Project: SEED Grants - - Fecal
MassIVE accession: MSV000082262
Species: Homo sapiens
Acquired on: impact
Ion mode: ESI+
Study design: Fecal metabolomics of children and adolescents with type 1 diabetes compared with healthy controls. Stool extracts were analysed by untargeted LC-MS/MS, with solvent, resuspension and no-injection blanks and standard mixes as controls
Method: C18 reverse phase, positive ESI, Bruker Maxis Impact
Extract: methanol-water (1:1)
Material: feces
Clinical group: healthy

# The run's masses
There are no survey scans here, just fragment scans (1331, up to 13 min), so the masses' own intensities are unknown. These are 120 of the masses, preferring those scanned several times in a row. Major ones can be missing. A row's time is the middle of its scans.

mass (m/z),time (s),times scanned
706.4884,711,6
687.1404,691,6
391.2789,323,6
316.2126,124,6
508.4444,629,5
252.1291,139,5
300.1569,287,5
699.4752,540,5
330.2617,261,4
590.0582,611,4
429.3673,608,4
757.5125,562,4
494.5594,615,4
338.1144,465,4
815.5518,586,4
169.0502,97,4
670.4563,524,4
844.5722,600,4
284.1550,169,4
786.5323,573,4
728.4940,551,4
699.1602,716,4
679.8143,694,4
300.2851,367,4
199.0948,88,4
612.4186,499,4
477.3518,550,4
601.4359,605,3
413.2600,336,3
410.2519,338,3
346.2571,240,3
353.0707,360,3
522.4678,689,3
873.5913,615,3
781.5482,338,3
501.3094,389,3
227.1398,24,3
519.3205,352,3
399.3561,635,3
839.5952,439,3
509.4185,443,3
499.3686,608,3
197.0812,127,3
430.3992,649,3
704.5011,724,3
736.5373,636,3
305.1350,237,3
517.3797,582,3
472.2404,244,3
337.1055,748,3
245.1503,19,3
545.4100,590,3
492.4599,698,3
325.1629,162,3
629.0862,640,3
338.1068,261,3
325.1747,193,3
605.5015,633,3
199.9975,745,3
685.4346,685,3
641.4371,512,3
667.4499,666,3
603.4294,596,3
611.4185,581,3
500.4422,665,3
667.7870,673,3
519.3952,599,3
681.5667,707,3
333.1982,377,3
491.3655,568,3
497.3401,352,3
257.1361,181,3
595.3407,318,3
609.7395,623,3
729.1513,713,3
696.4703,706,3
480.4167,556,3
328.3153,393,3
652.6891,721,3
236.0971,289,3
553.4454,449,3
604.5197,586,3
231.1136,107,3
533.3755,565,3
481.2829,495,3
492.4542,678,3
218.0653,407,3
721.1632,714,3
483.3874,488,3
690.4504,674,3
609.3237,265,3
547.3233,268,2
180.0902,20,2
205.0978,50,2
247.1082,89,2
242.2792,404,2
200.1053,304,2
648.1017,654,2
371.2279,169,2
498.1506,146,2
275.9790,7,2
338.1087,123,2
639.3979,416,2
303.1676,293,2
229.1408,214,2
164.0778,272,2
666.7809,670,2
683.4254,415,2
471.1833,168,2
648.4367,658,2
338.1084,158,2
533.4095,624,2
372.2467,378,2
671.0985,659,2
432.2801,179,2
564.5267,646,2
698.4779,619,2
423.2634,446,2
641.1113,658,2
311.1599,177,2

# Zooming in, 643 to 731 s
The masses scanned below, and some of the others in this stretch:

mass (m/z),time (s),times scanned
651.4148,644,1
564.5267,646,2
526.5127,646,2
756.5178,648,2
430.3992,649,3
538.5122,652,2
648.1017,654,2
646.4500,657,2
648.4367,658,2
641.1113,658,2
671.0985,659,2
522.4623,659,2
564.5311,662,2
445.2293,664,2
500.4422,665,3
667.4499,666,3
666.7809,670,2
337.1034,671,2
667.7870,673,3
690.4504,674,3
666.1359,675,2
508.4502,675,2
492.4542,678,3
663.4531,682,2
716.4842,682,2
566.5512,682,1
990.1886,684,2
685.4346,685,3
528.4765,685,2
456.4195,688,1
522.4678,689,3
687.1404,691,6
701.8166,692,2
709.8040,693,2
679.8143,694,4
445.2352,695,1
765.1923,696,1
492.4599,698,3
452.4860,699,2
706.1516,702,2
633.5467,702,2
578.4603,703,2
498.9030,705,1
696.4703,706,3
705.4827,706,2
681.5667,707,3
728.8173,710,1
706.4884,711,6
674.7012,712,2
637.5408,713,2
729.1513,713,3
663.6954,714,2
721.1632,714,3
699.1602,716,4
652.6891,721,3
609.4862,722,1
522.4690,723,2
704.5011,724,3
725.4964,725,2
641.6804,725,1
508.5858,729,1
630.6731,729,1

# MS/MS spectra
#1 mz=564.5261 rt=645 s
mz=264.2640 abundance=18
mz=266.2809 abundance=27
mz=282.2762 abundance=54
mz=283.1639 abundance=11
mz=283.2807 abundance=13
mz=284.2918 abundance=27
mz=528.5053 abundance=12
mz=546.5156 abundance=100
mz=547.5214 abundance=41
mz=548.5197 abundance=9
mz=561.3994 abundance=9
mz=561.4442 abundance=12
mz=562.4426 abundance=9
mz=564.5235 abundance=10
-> Mass differences fit H2O to 546.5156, 2 H2O to 528.5053. No confident formula. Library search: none.

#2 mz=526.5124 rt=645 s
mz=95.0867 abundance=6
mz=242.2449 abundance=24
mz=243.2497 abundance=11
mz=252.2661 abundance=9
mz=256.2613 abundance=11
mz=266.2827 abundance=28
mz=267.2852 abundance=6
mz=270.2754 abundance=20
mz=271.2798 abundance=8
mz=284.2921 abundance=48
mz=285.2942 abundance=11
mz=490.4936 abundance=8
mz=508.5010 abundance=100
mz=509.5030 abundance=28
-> Mass differences fit H2O to 508.5010. Low-mass fragments fit 95.0867 C7H11+. No confident formula. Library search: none.

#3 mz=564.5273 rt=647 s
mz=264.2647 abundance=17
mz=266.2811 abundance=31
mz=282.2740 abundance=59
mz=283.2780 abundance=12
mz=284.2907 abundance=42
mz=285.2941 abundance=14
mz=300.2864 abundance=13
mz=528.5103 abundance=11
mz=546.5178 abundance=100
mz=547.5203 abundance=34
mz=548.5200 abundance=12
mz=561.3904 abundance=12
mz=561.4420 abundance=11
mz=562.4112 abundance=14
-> Mass differences fit H2O to 546.5178, 2 H2O to 528.5103. No confident formula. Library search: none.

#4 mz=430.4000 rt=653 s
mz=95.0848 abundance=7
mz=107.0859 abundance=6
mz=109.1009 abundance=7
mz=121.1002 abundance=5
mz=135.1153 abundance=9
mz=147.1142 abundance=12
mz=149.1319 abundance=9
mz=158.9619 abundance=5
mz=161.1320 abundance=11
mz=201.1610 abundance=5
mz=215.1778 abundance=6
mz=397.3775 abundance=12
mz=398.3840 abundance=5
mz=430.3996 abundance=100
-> No confident formula. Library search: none.

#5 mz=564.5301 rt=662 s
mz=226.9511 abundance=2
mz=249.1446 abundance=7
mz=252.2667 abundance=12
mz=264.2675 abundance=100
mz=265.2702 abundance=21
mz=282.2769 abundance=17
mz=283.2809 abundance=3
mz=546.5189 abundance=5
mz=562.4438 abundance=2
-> Tentatively the lipid Cer 36:2;O2 (C36H69NO3, [M+H]+). Confidence 0.56.
Peak formulas, by exact mass: m/z 252.2667 C17H34N+; m/z 264.2675 C18H34N+; m/z 282.2769 C18H36NO+

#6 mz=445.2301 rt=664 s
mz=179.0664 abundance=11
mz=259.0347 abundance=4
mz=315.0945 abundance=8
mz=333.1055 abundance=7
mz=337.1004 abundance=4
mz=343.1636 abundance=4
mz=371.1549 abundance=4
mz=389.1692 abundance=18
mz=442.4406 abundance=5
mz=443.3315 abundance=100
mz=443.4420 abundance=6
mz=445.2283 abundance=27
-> Tentative composition C20H39NaO7P+. Some main peaks are unassigned, so the spectrum may be mixed.

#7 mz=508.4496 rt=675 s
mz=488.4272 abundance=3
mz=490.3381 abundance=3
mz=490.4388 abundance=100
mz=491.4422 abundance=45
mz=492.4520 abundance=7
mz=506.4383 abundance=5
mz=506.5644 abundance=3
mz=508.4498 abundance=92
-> Formula only (level 4): ion C28H63NO4P+; adduct uncertain.
Peak formulas, by exact mass: m/z 490.4388 C28H61NO3P+; m/z 508.4498 precursor

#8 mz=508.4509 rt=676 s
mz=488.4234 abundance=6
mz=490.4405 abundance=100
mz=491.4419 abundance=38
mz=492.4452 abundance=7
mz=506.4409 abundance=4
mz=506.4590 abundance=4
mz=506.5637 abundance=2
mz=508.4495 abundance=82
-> Mass differences fit H2O to 490.4405. Formula candidates: C30H58N3O3+, score 0.10. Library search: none.

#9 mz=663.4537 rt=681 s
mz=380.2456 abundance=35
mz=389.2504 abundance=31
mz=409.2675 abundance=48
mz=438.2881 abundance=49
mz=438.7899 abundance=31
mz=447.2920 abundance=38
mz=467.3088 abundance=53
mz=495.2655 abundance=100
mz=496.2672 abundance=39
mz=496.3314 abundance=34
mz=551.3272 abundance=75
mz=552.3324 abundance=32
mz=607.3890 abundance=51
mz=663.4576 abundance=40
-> Tentatively Tris(2,4-di-tert-butylphenyl)phosphate, CC(C)(C)c1ccc(OP(=O)(Oc2ccc(C(C)(C)C)cc2C(C)(C)C)Oc2ccc(C(C)(C)C)cc2C(C)(C)C)c(C(C)(C)C)c1 (C42H63O4P, [M+H]+). Confidence 0.55.
Possible structures for C42H63O4P [M+H]+ (probability): Tris(2,4-di-tert-butylphenyl)phosphate, CC(C)(C)c1ccc(OP(=O)(Oc2ccc(C(C)(C)C)cc2C(C)(C)C)Oc2ccc(C(C)(C)C)cc2C(C)(C)C)c(C(C)(C)C)c1 (55%); tris(2,6-ditert-butylphenyl) phosphate, CC(C)(C)c1cccc(C(C)(C)C)c1OP(=O)(Oc1c(C(C)(C)C)cccc1C(C)(C)C)Oc1c(C(C)(C)C)cccc1C(C)(C)C (4%); tris(3,5-ditert-butylphenyl) phosphate, CC(C)(C)c1cc(OP(=O)(Oc2cc(C(C)(C)C)cc(C(C)(C)C)c2)Oc2cc(C(C)(C)C)cc(C(C)(C)C)c2)cc(C(C)(C)C)c1 (3%); other (38%)
Peak formulas, by exact mass: m/z 495.2655 C30H40O4P+; m/z 551.3272 C34H48O4P+; m/z 607.3890 C38H56O4P+; m/z 663.4576 precursor

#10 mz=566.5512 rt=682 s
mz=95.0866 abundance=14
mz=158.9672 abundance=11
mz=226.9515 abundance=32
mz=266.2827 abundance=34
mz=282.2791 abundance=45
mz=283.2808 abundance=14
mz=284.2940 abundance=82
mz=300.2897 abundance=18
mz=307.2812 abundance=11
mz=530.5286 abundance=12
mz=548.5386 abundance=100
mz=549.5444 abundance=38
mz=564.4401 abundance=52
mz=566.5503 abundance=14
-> Tentatively the lipid Cer 36:1;O2 (C36H71NO3, [M+H]+). Confidence 0.54.
Peak formulas, by exact mass: m/z 95.0866 C7H11+; m/z 266.2827 C18H36N+; m/z 282.2791 C18H36NO+; m/z 284.2940 C18H38NO+; m/z 300.2897 C18H38NO2+; m/z 530.5286 C36H68NO+; m/z 548.5386 C36H70NO2+; m/z 566.5503 precursor

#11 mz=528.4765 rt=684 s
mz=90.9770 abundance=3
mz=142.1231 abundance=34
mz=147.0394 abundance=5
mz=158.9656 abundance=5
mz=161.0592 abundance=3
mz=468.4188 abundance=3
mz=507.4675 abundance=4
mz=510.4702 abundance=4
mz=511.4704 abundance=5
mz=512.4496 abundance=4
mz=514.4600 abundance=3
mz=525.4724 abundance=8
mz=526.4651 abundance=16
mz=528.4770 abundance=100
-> Mass differences fit H2O to 510.4702. Formula candidates: C35H62NO2+, score 0.65. If right, neutral C35H61NO2, [M+H]+. If C35H62NO2+: assigned product ions: 514.4600 C34H60NO2+, 512.4496 C34H58NO2+, 510.4702 C35H60NO+, 468.4188 C32H54NO+, 161.0592 C10H9O2+, 142.1231 C8H16NO+. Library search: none.

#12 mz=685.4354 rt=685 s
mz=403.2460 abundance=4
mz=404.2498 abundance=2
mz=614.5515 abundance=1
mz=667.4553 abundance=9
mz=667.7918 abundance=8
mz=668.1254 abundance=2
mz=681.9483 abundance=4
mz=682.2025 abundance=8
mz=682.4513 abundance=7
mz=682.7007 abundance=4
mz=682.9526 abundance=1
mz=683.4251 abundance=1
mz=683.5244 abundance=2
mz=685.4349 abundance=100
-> Appears at about the same time as scan 9, and together they fit one molecule, C42H63O4P, as [M+H]+ there and [M+Na]+ here. So this ion is probably C42H63NaO4P+.

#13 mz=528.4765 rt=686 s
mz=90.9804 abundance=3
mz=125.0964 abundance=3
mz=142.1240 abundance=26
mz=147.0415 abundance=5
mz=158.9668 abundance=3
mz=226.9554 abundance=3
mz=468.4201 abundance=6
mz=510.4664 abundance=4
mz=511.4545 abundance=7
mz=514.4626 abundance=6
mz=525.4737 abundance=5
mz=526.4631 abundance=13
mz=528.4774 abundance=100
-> Mass differences fit NH3 to 511.4545, H2O to 510.4664. Formula candidates: C35H62NO2+, score 0.90. If right, neutral C35H61NO2, [M+H]+. If C35H62NO2+: fragments: 514.4626 C34H60NO2+, 511.4545 C35H59O2+, 510.4664 C35H60NO+, 468.4201 C32H54NO+, 142.1240 C8H16NO+, 125.0964 C8H13O+. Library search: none.

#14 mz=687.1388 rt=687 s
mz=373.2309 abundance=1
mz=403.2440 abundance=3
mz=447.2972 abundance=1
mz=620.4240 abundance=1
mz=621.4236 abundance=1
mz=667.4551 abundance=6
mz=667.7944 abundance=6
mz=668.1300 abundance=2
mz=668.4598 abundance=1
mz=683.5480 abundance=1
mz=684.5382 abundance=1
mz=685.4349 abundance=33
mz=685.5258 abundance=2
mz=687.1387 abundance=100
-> Likely inorganic or metal-containing ion. This scan alone may not settle the call. Confidence 0.73.

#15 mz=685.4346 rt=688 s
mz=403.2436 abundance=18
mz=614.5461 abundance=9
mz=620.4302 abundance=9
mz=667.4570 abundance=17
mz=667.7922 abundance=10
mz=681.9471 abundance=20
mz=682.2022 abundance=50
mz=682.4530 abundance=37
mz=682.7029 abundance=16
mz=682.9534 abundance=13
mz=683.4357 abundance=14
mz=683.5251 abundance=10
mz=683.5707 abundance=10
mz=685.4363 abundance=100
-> Comes out with scan 9, and together they fit one molecule, C42H63O4P, as [M+H]+ there and [M+Na]+ here. That would make the ion C42H63NaO4P+.

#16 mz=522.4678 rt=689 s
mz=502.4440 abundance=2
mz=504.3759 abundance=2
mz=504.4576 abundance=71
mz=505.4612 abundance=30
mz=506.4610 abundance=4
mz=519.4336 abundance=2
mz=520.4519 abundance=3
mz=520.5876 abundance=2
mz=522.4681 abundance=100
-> Mass differences fit H2O to 504.4576. Formula candidates: C36H60NO+, score 0.89. If right, neutral C36H59NO, [M+H]+. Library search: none.

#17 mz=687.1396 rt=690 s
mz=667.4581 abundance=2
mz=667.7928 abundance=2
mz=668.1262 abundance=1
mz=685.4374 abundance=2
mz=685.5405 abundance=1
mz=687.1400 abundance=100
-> Likely inorganic or metal-containing ion. This scan alone may not settle the call. Confidence 0.76.

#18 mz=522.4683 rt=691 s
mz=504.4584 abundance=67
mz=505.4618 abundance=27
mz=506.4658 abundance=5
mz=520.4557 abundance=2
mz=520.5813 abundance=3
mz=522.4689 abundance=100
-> The ion is best explained as C29H65NO4P+.
Peak formulas, by exact mass: m/z 504.4584 C29H63NO3P+; m/z 522.4689 precursor

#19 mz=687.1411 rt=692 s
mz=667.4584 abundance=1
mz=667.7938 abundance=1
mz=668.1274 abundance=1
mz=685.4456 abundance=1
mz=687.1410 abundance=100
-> Likely inorganic or metal-containing ion. This scan alone may not settle the call. Confidence 0.73.

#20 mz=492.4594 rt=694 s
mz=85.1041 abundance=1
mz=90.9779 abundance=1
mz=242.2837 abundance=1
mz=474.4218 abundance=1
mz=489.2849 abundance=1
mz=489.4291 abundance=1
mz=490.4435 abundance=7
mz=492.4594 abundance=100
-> Formula candidates: C35H58N+, score 0.44. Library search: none.

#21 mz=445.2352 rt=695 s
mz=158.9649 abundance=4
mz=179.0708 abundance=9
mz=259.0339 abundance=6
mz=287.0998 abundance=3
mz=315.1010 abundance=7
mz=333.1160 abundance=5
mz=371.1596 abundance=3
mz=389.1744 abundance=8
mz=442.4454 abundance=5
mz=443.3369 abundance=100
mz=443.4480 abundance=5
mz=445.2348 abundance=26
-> Tentative composition C20H39NaO7P+. Some main peaks are unassigned, so the spectrum may be mixed.

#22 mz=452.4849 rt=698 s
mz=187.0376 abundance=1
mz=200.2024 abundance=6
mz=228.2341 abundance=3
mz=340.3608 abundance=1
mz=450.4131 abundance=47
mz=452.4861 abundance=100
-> Tentative composition C30H62NO+. This scan alone may not settle the call.

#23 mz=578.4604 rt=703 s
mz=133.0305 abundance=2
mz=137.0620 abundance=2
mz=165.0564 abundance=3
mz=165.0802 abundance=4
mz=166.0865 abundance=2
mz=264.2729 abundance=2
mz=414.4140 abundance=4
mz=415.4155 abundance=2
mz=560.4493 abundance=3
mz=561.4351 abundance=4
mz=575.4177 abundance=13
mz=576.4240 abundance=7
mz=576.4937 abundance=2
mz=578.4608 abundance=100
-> Mass differences fit NH3 to 561.4351, H2O to 560.4493. No confident formula. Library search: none.

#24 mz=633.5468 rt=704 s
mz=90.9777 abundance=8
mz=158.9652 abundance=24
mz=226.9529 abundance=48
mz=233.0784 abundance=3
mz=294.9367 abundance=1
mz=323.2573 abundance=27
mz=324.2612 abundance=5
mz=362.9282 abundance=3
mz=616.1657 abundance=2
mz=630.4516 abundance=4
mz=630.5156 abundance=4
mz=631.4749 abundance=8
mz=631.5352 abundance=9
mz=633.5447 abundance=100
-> Likely inorganic or metal-containing ion. Confidence 0.80.

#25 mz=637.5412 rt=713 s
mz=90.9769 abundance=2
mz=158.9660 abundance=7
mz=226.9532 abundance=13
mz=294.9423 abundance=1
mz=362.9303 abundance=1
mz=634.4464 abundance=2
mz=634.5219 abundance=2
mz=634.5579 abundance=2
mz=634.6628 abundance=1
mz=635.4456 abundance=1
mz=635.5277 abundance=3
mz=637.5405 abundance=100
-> Likely inorganic or metal-containing ion. Confidence 0.80.

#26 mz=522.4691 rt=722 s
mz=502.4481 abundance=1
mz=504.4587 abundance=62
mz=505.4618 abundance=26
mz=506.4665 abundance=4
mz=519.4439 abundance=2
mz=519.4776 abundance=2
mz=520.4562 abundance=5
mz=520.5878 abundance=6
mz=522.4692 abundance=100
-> The ion is best explained as C29H65NO4P+.
Peak formulas, by exact mass: m/z 504.4587 C29H63NO3P+; m/z 522.4692 precursor

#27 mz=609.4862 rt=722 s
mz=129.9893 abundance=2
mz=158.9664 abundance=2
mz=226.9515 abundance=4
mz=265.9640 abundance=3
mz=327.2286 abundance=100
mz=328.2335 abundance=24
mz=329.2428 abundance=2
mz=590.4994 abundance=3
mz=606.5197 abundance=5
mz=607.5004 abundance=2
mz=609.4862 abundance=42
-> Formula candidates: C33H70O7P+, score 0.22. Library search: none.

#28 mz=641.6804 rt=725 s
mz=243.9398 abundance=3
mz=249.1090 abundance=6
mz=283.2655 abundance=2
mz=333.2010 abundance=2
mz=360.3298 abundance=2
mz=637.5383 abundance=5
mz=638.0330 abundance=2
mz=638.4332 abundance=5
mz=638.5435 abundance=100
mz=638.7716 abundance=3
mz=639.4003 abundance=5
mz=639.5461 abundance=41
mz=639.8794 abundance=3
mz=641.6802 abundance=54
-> Likely inorganic or metal-containing ion. Confidence 0.80.

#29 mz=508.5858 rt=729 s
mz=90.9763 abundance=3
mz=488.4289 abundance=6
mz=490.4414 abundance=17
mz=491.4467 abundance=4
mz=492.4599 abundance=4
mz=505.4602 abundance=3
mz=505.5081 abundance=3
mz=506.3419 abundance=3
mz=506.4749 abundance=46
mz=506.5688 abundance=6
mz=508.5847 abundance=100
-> Tentative composition C35H74N+. This scan alone may not settle the call.

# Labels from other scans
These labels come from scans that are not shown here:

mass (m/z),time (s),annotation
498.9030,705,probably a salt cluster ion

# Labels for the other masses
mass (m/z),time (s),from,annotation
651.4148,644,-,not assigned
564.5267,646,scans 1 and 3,not assigned
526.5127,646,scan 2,not assigned
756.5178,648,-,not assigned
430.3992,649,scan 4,not assigned
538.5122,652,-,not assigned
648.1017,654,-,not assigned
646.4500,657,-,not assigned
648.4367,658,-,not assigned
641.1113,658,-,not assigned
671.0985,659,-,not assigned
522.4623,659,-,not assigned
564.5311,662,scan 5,"tentatively Cer 36:2;O2, C36H69NO3 [M+H]+"
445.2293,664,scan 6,tentatively C20H39NaO7P+ (the spectrum may be mixed)
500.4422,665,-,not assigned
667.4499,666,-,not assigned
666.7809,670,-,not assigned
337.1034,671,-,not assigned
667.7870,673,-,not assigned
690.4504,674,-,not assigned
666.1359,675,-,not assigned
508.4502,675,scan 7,C28H63NO4P+
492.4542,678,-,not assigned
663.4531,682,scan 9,"tentatively Tris(2,4-di-tert-butylphenyl)phosphate, C42H63O4P [M+H]+, usually a lab contaminant"
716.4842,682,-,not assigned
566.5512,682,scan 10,"tentatively Cer 36:1;O2, C36H71NO3 [M+H]+"
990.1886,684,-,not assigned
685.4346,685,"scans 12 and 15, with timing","probably [M+Na]+ of the molecule that gives 663.4531 (tentatively Tris(2,4-di-tert-butylphenyl)phosphate), usually a lab contaminant"
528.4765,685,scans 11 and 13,not assigned
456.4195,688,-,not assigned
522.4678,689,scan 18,C29H65NO4P+
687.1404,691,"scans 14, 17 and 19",probably an inorganic or metal-containing ion
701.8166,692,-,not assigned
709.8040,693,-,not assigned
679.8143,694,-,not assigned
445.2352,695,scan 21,tentatively C20H39NaO7P+ (the spectrum may be mixed)
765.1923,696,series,"likely an ethoxylated polymer, in a series 44.026 Da apart in neutral mass"
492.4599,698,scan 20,not assigned
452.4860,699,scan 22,tentatively C30H62NO+
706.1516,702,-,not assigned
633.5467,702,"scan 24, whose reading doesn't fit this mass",not assigned
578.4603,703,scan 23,not assigned
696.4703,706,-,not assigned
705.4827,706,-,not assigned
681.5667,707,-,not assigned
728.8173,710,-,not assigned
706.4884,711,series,"likely an ethoxylated polymer, in a series 44.026 Da apart in neutral mass"
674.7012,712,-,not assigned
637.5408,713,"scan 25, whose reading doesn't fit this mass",not assigned
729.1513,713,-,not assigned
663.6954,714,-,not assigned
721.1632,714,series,"likely an ethoxylated polymer, in a series 44.026 Da apart in neutral mass"
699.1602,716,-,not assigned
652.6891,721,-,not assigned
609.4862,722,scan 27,not assigned
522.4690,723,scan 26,C29H65NO4P+
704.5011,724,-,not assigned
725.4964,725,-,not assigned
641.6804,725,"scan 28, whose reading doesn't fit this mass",not assigned
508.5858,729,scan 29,tentatively C35H74N+
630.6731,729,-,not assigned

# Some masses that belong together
- At 682 s, 2 masses probably come from one molecule, tentatively Tris(2,4-di-tert-butylphenyl)phosphate (C42H63O4P), usually a lab contaminant: 663.4531 [M+H]+ and 685.4346 [M+Na]+.